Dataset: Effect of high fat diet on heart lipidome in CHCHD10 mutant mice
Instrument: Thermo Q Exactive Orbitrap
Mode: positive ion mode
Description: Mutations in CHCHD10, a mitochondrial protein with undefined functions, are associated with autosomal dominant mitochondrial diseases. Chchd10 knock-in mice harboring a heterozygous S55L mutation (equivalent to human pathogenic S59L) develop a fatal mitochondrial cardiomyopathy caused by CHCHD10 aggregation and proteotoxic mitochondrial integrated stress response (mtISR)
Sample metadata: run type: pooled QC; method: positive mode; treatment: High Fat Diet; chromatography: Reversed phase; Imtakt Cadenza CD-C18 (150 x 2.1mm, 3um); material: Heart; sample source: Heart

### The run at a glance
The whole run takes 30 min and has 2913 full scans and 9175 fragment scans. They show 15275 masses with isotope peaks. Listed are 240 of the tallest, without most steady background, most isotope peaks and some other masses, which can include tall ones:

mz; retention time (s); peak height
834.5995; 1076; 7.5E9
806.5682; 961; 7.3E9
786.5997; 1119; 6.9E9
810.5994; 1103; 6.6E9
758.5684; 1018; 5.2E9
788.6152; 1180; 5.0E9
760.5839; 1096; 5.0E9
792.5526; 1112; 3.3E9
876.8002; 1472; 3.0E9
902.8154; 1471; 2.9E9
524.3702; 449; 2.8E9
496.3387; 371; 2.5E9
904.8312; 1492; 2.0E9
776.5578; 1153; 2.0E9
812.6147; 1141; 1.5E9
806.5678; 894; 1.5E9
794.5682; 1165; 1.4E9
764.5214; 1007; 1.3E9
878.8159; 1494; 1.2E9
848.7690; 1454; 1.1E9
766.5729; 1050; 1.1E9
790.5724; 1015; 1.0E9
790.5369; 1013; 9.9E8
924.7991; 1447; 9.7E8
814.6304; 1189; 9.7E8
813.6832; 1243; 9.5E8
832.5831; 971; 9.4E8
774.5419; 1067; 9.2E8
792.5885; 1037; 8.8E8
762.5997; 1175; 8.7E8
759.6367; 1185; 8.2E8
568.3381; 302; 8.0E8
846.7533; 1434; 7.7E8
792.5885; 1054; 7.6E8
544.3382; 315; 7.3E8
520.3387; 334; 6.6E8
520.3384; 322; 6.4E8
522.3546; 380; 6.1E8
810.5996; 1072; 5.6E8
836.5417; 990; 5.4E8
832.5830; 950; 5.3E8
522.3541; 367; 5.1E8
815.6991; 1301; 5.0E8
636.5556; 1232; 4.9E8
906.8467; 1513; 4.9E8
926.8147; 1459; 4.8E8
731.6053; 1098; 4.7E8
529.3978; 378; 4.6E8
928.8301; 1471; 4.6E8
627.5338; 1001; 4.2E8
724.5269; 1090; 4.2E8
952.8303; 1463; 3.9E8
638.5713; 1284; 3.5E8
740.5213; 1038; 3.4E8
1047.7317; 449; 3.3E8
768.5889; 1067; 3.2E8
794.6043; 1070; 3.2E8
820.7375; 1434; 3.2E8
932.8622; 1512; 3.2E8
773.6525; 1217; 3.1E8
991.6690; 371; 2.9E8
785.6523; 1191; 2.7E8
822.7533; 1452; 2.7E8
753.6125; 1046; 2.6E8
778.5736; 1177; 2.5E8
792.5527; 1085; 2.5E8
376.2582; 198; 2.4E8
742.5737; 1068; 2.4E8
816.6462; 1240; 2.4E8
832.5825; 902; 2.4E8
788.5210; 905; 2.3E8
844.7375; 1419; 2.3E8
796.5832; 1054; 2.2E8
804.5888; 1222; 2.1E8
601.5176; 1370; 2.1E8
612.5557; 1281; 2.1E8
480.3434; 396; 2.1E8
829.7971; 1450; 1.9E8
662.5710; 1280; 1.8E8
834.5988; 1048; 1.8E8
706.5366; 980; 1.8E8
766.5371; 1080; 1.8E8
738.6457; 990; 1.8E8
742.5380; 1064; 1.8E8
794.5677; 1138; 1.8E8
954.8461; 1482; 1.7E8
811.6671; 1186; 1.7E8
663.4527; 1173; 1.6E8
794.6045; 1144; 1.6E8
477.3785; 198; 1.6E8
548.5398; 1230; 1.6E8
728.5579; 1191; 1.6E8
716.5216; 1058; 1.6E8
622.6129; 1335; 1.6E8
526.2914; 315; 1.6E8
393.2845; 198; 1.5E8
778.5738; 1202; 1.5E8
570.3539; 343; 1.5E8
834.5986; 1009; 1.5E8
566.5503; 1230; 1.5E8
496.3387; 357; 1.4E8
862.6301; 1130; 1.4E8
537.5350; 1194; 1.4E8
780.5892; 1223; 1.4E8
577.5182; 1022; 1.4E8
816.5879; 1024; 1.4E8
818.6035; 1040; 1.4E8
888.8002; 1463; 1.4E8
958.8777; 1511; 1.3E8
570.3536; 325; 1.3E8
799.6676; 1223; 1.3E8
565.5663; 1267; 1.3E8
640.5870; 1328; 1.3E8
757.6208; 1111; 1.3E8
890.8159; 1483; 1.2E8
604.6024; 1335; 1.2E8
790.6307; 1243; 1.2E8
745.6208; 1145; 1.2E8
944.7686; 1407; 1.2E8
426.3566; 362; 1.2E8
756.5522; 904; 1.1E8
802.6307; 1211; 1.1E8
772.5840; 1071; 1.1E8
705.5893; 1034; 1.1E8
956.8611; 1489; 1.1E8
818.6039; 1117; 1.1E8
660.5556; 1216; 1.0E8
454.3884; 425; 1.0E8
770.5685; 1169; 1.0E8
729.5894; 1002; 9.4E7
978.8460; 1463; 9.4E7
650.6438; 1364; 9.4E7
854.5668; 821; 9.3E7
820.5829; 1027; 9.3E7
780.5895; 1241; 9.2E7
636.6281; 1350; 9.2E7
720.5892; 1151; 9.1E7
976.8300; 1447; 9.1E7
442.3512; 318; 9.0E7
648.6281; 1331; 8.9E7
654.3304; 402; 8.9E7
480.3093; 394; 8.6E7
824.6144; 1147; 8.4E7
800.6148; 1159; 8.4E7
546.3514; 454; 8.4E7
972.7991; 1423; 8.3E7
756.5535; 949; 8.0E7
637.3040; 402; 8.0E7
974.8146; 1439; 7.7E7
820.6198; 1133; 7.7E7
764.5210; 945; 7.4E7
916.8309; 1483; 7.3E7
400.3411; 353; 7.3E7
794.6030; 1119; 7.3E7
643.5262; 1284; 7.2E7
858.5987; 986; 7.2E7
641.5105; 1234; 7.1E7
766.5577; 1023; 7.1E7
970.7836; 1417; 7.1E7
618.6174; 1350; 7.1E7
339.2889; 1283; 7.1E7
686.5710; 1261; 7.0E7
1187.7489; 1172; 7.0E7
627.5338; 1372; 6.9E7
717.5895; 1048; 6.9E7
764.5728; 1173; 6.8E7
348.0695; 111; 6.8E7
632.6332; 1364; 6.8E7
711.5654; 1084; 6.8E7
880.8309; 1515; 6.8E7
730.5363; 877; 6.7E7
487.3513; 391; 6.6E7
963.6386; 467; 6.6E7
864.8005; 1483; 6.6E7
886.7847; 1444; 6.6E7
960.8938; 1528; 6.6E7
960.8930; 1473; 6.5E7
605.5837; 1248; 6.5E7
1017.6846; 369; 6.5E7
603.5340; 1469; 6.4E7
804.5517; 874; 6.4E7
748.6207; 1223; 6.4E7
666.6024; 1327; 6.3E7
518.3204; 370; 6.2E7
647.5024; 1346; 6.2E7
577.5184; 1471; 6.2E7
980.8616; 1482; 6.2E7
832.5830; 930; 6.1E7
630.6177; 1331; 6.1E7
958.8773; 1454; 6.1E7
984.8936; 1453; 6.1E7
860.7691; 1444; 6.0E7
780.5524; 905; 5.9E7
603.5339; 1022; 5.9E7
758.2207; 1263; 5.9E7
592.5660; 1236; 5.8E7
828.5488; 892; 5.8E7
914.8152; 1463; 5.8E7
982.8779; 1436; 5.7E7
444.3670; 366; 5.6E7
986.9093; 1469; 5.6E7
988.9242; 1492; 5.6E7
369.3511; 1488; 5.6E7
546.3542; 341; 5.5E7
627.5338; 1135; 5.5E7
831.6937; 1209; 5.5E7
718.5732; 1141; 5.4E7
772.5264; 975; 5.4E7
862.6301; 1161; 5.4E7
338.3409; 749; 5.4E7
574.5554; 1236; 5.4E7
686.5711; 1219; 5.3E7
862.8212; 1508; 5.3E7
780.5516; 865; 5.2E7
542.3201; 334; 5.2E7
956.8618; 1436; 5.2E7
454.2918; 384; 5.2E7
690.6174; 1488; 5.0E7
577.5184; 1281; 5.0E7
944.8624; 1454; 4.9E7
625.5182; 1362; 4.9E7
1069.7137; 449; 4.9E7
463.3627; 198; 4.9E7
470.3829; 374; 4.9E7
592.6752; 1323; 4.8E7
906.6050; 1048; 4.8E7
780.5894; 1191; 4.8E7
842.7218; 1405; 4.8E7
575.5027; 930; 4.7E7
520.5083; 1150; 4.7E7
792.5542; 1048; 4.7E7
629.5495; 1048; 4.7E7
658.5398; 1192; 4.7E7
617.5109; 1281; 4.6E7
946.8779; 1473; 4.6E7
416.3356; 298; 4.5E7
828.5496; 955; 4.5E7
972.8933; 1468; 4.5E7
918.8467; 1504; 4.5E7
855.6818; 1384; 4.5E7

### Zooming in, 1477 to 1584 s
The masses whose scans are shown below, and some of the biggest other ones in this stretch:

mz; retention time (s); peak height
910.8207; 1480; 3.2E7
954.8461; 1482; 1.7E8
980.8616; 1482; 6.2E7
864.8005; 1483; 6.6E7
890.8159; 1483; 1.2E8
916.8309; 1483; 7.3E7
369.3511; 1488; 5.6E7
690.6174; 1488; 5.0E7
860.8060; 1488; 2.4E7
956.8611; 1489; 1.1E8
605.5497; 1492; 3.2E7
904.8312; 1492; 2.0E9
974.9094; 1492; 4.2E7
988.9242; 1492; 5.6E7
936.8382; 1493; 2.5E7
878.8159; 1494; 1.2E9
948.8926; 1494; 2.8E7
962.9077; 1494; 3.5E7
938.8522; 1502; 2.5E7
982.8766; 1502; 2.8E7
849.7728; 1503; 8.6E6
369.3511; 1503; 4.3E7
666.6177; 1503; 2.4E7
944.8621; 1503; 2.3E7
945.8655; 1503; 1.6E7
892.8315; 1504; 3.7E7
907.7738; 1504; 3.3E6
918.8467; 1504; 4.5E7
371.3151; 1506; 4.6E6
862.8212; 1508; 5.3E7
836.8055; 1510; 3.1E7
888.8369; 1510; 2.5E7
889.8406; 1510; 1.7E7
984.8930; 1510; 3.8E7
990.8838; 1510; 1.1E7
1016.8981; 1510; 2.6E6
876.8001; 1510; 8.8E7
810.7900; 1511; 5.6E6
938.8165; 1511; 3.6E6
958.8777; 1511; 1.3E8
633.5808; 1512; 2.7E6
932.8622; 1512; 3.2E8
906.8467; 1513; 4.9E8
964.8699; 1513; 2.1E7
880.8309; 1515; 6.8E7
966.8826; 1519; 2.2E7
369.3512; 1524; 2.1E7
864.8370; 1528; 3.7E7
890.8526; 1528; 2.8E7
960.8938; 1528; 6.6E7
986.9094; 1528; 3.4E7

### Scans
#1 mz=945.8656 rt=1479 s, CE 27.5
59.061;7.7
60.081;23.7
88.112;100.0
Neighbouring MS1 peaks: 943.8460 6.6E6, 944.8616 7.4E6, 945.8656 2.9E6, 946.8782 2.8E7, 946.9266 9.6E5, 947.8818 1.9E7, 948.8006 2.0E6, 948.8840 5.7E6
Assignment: Tentative composition C60H114NO6+. What was isolated is the M+1 isotope of that ion. Confidence 0.77.

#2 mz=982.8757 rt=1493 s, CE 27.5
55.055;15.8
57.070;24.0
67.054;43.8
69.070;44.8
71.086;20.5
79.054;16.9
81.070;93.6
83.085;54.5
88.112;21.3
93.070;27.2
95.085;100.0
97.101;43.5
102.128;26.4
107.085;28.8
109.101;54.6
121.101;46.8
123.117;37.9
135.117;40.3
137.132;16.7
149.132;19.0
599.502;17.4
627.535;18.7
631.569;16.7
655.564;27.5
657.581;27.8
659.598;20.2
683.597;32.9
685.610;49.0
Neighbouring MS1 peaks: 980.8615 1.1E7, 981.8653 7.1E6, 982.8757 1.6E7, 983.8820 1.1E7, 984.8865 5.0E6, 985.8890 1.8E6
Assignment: Tentative composition C61H117NNaO6+. This ion alone may not settle the call. Confidence 0.88.

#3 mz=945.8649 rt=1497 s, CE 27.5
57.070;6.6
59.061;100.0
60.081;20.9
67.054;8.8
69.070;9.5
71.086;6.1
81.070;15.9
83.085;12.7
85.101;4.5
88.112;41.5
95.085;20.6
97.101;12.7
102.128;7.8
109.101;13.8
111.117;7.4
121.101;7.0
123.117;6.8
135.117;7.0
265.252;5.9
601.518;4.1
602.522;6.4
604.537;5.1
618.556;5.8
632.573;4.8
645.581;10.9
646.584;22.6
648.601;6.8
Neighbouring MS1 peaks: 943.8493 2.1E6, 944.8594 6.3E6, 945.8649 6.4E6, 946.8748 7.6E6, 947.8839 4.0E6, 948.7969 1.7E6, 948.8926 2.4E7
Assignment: By mass alone: 95.085 C7H11+, 88.112 C5H14N+, 81.070 C6H9+, 60.081 C3H10N+, 59.061 C2H7N2+.

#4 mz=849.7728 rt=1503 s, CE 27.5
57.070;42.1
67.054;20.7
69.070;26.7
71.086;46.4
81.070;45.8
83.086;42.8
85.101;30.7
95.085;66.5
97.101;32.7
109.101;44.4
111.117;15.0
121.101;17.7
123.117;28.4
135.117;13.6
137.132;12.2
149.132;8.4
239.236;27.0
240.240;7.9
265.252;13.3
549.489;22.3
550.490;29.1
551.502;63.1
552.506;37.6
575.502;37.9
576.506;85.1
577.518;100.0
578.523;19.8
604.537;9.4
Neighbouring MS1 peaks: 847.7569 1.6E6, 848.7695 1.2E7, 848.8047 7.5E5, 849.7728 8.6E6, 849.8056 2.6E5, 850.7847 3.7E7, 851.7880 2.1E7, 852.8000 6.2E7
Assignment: Tentative composition C53H102NO6+.

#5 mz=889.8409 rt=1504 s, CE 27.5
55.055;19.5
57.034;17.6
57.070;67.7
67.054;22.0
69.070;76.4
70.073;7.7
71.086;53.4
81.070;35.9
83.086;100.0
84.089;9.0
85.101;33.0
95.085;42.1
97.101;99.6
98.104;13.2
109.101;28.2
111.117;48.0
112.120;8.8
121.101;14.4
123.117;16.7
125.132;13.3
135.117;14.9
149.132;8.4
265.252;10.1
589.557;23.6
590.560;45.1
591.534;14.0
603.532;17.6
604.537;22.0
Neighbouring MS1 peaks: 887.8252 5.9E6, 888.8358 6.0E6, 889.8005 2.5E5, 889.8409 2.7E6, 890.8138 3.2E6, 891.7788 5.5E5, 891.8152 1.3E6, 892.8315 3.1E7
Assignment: Tentative composition C57H110NO5+.

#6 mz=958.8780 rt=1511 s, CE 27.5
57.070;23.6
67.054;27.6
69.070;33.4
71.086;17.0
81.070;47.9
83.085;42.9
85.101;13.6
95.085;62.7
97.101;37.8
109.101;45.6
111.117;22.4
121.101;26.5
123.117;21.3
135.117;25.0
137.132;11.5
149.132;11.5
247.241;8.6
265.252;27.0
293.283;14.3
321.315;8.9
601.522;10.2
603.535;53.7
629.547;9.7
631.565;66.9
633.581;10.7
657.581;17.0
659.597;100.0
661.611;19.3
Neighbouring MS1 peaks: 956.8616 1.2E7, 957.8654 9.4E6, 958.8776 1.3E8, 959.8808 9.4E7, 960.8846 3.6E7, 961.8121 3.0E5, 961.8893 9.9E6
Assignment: Fragments: 659.597 C43H79O4+, 631.565 C41H75O4+. Level 3: TG 58:3 | C61H112O6 | [M+NH4]+. Sum composition; the individual chains are not resolved.

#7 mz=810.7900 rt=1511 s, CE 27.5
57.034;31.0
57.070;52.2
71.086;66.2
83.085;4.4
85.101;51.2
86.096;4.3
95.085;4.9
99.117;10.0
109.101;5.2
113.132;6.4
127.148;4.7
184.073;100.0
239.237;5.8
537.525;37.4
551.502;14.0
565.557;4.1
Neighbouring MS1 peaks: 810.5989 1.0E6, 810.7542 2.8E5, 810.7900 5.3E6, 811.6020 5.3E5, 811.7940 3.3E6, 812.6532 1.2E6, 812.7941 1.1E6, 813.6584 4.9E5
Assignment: By mass alone: 99.117 C7H15+, 85.101 C6H13+, 71.086 C5H11+, 57.070 C4H9+, 57.034 C3H5O+.

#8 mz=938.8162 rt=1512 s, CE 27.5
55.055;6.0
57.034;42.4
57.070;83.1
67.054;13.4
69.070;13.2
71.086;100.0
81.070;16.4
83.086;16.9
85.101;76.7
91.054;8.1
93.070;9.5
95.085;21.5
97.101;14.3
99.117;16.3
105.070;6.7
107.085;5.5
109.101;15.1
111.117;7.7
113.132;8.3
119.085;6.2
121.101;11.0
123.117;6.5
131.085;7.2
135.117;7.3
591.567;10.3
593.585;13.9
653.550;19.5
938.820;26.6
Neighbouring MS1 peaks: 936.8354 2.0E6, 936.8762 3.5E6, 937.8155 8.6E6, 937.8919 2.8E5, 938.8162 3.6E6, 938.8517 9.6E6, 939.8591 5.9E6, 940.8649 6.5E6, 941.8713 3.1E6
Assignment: Tentative composition C58H109NNaO6+. This ion alone may not settle the call. Confidence 0.66. The spectrum may be mixed.

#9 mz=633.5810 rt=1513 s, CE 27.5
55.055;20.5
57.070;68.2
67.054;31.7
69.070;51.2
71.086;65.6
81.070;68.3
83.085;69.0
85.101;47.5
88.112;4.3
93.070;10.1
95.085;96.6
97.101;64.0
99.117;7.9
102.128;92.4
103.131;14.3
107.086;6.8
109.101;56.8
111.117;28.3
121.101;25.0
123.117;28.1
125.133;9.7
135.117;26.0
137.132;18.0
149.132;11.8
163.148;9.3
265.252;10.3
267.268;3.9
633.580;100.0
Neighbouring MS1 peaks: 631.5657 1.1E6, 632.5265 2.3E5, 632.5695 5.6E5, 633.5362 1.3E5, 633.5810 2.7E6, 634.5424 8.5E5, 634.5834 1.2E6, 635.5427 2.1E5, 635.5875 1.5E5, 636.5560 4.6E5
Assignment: Comes out with scan 6, whose fragments include this mass, so it may be a piece formed before the scan. Without that clue: Fragments: 95.085 C7H11+, 83.085 C6H11+. Composition C41H77O4+; not identified further. Confidence 0.93. Likely class: Glycerolipids.

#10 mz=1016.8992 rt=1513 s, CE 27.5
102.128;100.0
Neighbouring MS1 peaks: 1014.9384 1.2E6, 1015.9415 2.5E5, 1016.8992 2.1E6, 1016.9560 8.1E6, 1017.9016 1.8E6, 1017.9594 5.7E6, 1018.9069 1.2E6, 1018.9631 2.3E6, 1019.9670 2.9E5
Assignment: Tentative composition C67H118NO5+. This ion alone may not settle the call. Confidence 0.76. The spectrum may be mixed.

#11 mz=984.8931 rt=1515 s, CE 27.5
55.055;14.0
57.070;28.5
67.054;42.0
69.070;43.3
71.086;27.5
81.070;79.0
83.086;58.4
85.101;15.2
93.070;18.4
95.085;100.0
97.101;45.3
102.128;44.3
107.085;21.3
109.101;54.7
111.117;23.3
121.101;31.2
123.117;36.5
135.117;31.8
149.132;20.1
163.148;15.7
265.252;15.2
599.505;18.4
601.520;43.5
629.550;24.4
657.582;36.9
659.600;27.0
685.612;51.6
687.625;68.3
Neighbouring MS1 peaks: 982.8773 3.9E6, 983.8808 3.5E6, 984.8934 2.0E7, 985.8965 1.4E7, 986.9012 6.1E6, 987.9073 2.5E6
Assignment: Fragment formulas: 687.625 C45H83O4+, 95.085 C7H11+, 81.070 C6H9+. Composition C63H118NO6+; not identified further. Confidence 0.99. Likely class: Glycerolipids.

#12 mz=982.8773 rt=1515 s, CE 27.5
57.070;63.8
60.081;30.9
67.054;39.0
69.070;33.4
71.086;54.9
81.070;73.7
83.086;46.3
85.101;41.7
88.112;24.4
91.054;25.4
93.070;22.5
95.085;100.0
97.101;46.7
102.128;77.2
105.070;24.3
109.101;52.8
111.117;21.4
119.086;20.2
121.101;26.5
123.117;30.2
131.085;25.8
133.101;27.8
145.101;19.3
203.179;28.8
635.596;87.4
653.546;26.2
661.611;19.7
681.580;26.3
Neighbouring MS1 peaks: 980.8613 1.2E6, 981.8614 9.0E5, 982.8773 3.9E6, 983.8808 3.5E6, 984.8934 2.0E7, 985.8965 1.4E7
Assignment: Peaks explained: 635.596 C41H79O4+, 95.085 C7H11+. Composition C63H116NO6+; not identified further. Confidence 0.98. Likely class: Glycerolipids.

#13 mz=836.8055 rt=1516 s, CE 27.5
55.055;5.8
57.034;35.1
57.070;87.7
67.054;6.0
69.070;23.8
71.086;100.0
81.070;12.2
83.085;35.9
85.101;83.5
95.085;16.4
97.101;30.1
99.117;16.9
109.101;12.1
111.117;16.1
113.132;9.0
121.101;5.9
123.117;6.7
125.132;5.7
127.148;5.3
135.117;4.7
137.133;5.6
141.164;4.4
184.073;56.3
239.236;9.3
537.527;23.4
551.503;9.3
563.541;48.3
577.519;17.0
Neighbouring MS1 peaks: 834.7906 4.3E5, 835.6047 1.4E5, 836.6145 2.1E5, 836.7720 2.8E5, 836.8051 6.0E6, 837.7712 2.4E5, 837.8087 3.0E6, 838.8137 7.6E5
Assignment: By mass alone: 85.101 C6H13+, 83.085 C6H11+, 71.086 C5H11+, 57.070 C4H9+, 57.034 C3H5O+. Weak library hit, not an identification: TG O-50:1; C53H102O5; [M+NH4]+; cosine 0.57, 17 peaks. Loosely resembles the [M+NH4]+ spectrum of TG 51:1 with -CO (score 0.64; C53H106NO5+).

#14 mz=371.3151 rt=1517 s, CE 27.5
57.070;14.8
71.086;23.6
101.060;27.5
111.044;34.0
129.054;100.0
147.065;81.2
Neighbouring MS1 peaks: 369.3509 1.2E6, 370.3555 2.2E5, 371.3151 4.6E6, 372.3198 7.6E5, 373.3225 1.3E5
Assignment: Fragments: 147.065 C6H11O4+, 129.054 C6H9O3+, 111.044 C6H7O2+. C22H42O4, seen as [M+H]+. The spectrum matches Di(2-ethylhexyl) adipate, CCCCC(CC)COC(=O)CCCCC(=O)OCC(CC)CCCC (MSI level 2). Belongs to Lipids and lipid-like molecules > Fatty Acyls.

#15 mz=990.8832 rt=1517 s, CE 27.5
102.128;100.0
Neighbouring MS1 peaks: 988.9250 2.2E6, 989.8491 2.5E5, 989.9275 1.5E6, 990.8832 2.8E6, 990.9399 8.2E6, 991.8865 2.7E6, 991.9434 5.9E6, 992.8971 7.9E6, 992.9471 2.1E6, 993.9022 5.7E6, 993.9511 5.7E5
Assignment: Tentative composition C65H116NO5+. Confidence 0.57. The spectrum may be mixed.

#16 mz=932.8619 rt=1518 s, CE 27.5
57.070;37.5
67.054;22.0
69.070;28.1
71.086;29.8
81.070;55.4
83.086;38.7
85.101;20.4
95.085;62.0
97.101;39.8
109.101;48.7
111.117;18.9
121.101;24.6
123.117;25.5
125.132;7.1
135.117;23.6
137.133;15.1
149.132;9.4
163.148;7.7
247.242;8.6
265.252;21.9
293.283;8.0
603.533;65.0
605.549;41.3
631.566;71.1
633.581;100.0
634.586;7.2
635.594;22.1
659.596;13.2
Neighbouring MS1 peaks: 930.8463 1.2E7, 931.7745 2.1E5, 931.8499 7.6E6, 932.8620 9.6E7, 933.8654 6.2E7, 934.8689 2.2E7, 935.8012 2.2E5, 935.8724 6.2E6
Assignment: Assigned product ions: 633.581 C41H77O4+, 631.566 C41H75O4+, 603.533 C39H71O4+. triacylglycerol; TG 56:2; C59H110O6; [M+NH4]+. Only the total of carbons and double bonds is known.

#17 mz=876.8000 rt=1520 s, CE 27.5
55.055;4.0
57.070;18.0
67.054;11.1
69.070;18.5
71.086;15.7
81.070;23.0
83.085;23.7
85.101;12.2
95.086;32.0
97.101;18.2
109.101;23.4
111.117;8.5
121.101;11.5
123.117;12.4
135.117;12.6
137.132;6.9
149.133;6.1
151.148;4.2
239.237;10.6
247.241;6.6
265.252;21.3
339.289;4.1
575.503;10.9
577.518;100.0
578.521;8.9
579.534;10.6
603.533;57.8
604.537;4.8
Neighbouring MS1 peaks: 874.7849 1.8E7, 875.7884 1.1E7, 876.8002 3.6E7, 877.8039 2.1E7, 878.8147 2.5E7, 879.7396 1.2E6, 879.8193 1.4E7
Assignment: Fragments: 603.533 C39H71O4+, 577.518 C37H69O4+. triacylglycerol; TG 52:2; C55H102O6; [M+NH4]+. Only the total of carbons and double bonds is known.

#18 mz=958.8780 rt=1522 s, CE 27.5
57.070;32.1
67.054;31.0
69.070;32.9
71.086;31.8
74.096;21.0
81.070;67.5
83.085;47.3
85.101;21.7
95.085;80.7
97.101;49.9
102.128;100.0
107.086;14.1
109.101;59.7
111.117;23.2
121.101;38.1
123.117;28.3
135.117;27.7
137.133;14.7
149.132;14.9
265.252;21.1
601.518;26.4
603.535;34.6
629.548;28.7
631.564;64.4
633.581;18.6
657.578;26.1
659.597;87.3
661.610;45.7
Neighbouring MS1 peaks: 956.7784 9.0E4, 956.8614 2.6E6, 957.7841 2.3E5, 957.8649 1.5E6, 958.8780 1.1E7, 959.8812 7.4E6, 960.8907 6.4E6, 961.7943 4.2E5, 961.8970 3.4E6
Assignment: Fragment formulas: 659.597 C43H79O4+, 95.085 C7H11+, 81.070 C6H9+. Composition C61H116NO6+; not identified further. Confidence 0.99. Likely class: Glycerolipids.

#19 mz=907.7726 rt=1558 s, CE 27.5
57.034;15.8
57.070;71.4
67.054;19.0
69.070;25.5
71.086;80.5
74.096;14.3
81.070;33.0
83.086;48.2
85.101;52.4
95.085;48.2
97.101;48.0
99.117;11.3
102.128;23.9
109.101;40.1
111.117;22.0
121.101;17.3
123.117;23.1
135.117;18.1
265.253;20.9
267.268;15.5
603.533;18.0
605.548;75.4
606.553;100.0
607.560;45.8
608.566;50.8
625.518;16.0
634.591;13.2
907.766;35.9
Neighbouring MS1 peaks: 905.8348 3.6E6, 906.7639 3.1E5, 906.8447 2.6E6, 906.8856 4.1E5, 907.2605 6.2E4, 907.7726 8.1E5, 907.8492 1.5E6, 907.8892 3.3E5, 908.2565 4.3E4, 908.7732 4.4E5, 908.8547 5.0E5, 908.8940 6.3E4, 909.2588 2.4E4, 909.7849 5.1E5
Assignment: Assigned product ions: 95.085 C7H11+, 85.101 C6H13+, 71.086 C5H11+, 57.070 C4H9+. C57H104NaO6+; most likely C57H104O6 as [M+Na]+. No structure assigned. Confidence 0.89. Likely class: Glycerolipids. The spectrum may be mixed.

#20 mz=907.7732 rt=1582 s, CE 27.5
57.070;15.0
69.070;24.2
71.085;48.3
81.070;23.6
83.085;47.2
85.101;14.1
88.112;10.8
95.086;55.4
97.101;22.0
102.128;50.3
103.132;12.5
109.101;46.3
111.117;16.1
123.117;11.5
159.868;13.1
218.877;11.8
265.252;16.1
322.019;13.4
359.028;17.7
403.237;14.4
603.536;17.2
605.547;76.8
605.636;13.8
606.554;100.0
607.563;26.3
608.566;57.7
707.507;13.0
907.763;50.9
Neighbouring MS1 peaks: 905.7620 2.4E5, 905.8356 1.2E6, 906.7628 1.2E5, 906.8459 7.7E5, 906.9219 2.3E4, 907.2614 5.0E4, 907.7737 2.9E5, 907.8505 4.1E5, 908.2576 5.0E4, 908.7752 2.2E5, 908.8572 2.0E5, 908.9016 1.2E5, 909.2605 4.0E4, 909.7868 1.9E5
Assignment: Tentative composition C59H103O6+. This ion alone may not settle the call. Confidence 0.80. The spectrum may be mixed.

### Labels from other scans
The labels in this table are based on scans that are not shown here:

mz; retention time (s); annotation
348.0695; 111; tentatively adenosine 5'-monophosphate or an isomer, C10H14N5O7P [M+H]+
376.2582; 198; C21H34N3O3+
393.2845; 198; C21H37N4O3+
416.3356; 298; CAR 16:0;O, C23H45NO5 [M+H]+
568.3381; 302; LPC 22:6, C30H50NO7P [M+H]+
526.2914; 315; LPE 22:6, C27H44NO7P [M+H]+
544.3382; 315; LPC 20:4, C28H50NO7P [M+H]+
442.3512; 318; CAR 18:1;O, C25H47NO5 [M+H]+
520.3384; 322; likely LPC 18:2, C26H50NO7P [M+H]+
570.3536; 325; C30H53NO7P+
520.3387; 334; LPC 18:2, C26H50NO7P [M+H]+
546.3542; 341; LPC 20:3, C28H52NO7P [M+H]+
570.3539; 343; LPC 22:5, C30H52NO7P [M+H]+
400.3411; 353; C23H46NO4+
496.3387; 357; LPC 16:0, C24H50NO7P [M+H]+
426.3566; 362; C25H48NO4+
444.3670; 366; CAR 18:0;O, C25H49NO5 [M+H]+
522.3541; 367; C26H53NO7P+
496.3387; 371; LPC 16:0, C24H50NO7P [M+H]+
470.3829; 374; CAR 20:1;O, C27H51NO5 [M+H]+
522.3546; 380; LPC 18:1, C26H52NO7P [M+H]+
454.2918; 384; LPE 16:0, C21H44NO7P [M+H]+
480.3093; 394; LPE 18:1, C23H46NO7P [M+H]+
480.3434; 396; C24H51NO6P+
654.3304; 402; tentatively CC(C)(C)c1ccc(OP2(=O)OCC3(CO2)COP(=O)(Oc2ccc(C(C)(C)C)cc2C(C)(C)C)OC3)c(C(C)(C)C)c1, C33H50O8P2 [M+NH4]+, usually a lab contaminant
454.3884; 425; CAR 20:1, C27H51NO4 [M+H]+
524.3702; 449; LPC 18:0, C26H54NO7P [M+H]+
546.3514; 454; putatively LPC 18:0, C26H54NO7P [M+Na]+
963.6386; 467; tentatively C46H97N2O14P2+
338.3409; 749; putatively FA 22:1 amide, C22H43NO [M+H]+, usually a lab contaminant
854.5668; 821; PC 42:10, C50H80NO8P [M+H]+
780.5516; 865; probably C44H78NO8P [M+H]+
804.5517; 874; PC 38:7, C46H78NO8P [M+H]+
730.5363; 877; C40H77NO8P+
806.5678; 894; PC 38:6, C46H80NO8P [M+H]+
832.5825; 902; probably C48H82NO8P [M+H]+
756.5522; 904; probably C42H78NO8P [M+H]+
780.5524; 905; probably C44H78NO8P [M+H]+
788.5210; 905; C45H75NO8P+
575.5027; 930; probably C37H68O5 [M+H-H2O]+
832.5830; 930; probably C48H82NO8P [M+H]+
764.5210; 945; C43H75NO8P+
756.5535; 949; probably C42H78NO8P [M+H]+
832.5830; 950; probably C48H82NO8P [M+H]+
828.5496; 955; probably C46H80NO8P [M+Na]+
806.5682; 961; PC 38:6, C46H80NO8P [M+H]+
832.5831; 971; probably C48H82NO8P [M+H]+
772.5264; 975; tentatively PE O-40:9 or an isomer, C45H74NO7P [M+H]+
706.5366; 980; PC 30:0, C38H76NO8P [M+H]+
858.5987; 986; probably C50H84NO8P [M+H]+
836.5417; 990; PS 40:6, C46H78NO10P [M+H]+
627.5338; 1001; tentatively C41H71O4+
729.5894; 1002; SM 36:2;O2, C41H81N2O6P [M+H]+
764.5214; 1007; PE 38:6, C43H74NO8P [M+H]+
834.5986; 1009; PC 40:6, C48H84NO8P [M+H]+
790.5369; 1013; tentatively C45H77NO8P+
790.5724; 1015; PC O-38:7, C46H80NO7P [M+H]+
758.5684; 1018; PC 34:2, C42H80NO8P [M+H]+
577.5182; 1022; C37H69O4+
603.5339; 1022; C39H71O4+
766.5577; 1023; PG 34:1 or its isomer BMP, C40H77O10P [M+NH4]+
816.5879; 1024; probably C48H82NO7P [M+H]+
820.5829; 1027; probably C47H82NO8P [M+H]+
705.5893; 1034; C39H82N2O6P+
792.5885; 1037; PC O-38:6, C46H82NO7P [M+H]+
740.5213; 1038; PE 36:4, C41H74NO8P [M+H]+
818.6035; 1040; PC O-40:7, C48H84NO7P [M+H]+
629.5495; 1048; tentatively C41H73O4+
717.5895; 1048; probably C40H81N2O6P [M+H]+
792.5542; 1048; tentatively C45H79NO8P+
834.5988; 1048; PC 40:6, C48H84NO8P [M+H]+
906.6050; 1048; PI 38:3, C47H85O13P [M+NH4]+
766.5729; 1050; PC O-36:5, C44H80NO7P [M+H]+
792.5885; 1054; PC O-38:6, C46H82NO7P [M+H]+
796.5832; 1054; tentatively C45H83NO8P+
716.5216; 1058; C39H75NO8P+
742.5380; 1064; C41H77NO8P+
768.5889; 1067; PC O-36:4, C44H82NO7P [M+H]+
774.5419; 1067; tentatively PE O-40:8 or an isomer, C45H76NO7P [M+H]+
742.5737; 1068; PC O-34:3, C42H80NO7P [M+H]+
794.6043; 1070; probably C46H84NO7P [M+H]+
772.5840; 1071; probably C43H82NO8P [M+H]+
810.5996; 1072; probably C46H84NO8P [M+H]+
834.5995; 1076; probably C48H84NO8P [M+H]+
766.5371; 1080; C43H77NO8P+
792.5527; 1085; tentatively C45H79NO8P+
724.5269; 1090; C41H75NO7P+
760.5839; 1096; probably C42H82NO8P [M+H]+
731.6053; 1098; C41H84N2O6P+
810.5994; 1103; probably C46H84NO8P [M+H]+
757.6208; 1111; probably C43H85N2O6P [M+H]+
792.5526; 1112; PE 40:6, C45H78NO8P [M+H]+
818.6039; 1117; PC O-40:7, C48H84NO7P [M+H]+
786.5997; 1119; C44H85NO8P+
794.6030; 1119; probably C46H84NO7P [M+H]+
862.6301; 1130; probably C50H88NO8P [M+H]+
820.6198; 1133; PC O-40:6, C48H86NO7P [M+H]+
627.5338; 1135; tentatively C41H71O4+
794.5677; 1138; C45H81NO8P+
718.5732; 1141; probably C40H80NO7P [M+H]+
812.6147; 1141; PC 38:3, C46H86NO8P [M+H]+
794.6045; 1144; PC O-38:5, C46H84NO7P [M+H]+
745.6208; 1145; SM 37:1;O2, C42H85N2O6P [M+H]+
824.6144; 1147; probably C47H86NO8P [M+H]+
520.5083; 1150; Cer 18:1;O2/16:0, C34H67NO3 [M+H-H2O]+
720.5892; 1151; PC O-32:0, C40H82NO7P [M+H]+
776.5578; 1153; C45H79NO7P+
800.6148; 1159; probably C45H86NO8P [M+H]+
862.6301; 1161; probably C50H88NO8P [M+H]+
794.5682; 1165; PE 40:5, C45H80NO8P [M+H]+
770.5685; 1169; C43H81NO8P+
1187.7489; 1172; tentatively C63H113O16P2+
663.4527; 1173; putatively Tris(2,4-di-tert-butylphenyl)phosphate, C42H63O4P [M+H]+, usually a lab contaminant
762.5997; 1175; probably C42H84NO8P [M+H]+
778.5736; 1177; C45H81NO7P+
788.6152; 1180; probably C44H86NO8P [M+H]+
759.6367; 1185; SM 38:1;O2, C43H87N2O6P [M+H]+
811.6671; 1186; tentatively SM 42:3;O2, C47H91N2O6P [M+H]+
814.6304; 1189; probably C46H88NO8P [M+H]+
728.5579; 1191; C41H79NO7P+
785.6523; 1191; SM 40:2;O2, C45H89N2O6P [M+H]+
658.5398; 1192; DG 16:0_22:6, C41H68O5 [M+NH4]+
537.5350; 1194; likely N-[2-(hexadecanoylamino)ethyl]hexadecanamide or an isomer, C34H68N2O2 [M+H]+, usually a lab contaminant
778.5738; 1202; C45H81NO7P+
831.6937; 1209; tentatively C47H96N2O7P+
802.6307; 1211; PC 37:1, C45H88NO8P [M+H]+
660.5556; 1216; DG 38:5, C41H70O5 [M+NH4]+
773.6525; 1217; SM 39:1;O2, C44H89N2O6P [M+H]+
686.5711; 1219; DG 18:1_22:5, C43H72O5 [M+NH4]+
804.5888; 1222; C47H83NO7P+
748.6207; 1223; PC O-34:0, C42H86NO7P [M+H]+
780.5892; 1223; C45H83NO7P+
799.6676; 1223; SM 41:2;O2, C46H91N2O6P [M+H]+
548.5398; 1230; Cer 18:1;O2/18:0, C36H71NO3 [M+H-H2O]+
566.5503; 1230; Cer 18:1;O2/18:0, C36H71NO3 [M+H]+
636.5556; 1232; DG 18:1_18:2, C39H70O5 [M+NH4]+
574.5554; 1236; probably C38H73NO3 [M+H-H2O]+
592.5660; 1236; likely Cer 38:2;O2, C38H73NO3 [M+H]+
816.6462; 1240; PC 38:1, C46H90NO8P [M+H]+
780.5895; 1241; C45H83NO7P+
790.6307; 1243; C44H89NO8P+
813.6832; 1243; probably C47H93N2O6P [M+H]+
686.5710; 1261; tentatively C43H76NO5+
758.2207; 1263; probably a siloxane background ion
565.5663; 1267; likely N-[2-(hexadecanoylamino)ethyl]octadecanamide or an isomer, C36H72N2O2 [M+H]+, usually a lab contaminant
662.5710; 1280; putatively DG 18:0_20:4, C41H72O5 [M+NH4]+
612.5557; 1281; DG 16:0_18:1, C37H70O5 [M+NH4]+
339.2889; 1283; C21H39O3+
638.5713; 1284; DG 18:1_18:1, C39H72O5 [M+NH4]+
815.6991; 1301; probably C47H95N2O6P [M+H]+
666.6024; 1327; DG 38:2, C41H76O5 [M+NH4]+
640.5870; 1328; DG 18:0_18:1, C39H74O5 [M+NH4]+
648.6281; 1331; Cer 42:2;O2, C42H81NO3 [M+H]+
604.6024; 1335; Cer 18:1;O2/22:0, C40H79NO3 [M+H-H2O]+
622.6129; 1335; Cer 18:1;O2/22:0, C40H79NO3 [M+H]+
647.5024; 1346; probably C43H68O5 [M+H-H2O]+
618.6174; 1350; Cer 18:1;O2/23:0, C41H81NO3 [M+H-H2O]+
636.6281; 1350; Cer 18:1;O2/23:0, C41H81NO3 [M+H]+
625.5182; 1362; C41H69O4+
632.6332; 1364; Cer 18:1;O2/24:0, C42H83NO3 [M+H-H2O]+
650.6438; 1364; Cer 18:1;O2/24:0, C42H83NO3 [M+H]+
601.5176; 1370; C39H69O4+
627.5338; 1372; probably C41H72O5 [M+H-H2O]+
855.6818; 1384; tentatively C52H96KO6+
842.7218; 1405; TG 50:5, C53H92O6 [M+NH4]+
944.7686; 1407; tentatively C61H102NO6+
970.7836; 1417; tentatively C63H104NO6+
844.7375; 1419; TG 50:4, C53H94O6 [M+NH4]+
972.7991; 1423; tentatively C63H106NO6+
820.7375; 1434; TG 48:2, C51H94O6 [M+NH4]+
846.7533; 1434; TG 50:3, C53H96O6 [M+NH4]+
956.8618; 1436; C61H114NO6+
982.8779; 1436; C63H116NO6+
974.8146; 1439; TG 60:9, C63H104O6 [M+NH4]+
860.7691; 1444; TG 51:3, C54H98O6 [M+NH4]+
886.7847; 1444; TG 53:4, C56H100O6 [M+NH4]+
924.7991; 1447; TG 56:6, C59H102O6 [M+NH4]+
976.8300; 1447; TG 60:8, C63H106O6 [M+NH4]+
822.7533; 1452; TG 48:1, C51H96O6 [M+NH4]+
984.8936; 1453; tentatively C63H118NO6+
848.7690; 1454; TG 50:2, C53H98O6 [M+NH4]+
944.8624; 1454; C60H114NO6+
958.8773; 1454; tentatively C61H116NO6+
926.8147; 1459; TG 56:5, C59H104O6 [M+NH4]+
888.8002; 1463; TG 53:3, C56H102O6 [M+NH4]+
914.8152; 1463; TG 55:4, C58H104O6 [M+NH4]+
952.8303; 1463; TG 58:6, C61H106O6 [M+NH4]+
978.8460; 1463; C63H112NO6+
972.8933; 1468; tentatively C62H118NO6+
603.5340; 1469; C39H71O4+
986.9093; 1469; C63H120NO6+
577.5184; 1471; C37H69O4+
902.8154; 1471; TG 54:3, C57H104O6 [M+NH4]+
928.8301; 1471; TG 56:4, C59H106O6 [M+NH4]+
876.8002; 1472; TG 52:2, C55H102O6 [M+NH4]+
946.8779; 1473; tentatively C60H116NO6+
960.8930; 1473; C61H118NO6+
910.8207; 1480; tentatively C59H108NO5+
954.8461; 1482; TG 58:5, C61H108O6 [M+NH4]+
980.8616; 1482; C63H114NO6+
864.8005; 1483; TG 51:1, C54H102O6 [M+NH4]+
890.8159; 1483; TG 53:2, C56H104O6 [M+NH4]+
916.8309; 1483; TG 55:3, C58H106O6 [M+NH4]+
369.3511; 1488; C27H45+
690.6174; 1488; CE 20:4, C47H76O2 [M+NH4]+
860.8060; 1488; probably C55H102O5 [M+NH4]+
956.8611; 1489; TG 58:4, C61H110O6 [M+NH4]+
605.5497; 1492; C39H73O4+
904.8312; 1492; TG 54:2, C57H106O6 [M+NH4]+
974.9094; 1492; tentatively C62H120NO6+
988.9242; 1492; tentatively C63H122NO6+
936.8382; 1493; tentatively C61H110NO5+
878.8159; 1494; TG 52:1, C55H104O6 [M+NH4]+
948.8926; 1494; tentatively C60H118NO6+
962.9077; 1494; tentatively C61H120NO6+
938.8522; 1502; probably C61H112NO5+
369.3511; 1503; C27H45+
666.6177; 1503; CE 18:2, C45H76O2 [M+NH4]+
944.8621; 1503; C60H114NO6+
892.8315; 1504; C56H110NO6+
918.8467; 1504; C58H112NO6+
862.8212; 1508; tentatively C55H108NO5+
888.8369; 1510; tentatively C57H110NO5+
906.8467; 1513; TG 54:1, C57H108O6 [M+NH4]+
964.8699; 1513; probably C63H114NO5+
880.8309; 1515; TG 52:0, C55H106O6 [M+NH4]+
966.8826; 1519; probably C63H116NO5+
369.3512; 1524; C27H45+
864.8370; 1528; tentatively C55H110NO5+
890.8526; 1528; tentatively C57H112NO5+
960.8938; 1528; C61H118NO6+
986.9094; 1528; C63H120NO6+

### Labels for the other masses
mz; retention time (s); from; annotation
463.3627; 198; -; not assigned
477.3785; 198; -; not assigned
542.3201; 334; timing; probably [M+Na]+ of the molecule that gives 520.3387 (LPC 18:2)
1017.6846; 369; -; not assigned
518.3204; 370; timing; probably [M+Na]+ of the molecule that gives 496.3387 (LPC 16:0)
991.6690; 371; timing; probably [2M+H]+ of the molecule that gives 496.3387 (LPC 16:0)
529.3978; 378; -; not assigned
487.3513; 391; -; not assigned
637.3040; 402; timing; probably [M+H]+ of the molecule that gives 654.3304 (C33H50O8P2), usually a lab contaminant
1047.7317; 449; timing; probably [2M+H]+ of the molecule that gives 524.3702 (LPC 18:0)
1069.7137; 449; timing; probably [2M+Na]+ of the molecule that gives 524.3702 (LPC 18:0)
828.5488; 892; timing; probably [M+Na]+ of the molecule that gives 806.5678 (PC 38:6)
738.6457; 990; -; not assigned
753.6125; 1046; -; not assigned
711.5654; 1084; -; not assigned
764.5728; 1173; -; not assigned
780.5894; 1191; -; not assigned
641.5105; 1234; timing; probably [M+Na]+ of the molecule that gives 636.5556 (DG 18:1_18:2)
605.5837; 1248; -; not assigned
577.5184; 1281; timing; probably [M+H-H2O]+ of the molecule that gives 612.5557 (DG 16:0_18:1)
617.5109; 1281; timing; probably [M+Na]+ of the molecule that gives 612.5557 (DG 16:0_18:1)
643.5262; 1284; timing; probably [M+Na]+ of the molecule that gives 638.5713 (DG 18:1_18:1)
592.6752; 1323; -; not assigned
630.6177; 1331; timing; probably [M+H-H2O]+ of the molecule that gives 648.6281 (Cer 42:2;O2)
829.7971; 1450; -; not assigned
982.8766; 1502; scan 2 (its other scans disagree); tentatively C61H117NNaO6+
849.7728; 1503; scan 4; perhaps an isotope peak of C53H102NO6+
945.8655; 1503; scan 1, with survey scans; probably an isotope peak of 944.8621
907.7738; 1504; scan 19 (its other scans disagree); probably C57H104O6 [M+Na]+ (the spectrum may be mixed)
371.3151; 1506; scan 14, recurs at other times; putatively Di(2-ethylhexyl) adipate, C22H42O4 [M+H]+, usually a lab contaminant (perhaps background, or a peak's tail)
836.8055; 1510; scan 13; not assigned
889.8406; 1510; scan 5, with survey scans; probably an isotope peak of 888.8369
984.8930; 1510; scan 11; C63H118NO6+
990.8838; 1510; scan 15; tentatively C65H116NO5+ (the spectrum may be mixed)
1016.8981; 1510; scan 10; tentatively C67H118NO5+ (the spectrum may be mixed)
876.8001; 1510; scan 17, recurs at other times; TG 52:2, C55H102O6 [M+NH4]+ (perhaps background, or a peak's tail)
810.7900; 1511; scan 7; not assigned
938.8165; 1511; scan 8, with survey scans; probably an isotope peak of 937.8161, and not the ion that its scan alone suggests
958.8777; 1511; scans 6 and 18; TG 58:3, C61H112O6 [M+NH4]+
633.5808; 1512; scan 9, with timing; C41H77O4+, probably an in-source fragment of the molecule that gives 932.8622 (TG 56:2)
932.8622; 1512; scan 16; TG 56:2, C59H110O6 [M+NH4]+

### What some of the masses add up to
- At 334 s, 2 masses probably come from one molecule, LPC 18:2 (C26H50NO7P): 520.3387 [M+H]+ and 542.3201 [M+Na]+.
- At 371 s, 3 masses probably come from one molecule, LPC 16:0 (C24H50NO7P): 496.3387 [M+H]+, 518.3204 [M+Na]+ and 991.6690 [2M+H]+.
- At 402 s, 2 masses probably come from one molecule, tentatively CC(C)(C)c1ccc(OP2(=O)OCC3(CO2)COP(=O)(Oc2ccc(C(C)(C)C)cc2C(C)(C)C)OC3)c(C(C)(C)C)c1 (C33H50O8P2), usually a lab contaminant: 654.3304 [M+NH4]+ and 637.3040 [M+H]+.
- At 449 s, 3 masses probably come from one molecule, LPC 18:0 (C26H54NO7P): 524.3702 [M+H]+, 1047.7317 [2M+H]+ and 1069.7137 [2M+Na]+.
- At 894 s, 2 masses probably come from one molecule, PC 38:6 (C46H80NO8P): 806.5678 [M+H]+ and 828.5488 [M+Na]+.
- At 1232 s, 2 masses probably come from one molecule, DG 18:1_18:2 (C39H70O5): 636.5556 [M+NH4]+ and 641.5105 [M+Na]+.
- At 1281 s, 3 masses probably come from one molecule, DG 16:0_18:1 (C37H70O5): 612.5557 [M+NH4]+, 617.5109 [M+Na]+ and 577.5184 [M+H-H2O]+.
- At 1284 s, 2 masses probably come from one molecule, DG 18:1_18:1 (C39H72O5): 638.5713 [M+NH4]+ and 643.5262 [M+Na]+.
- At 1331 s, 2 masses probably come from one molecule, Cer 42:2;O2 (C42H81NO3): 648.6281 [M+H]+ and 630.6177 [M+H-H2O]+.
- At 1512 s, 2 masses probably come from one molecule, TG 56:2 (C59H110O6): 932.8622 [M+NH4]+ and 633.5808 fragment.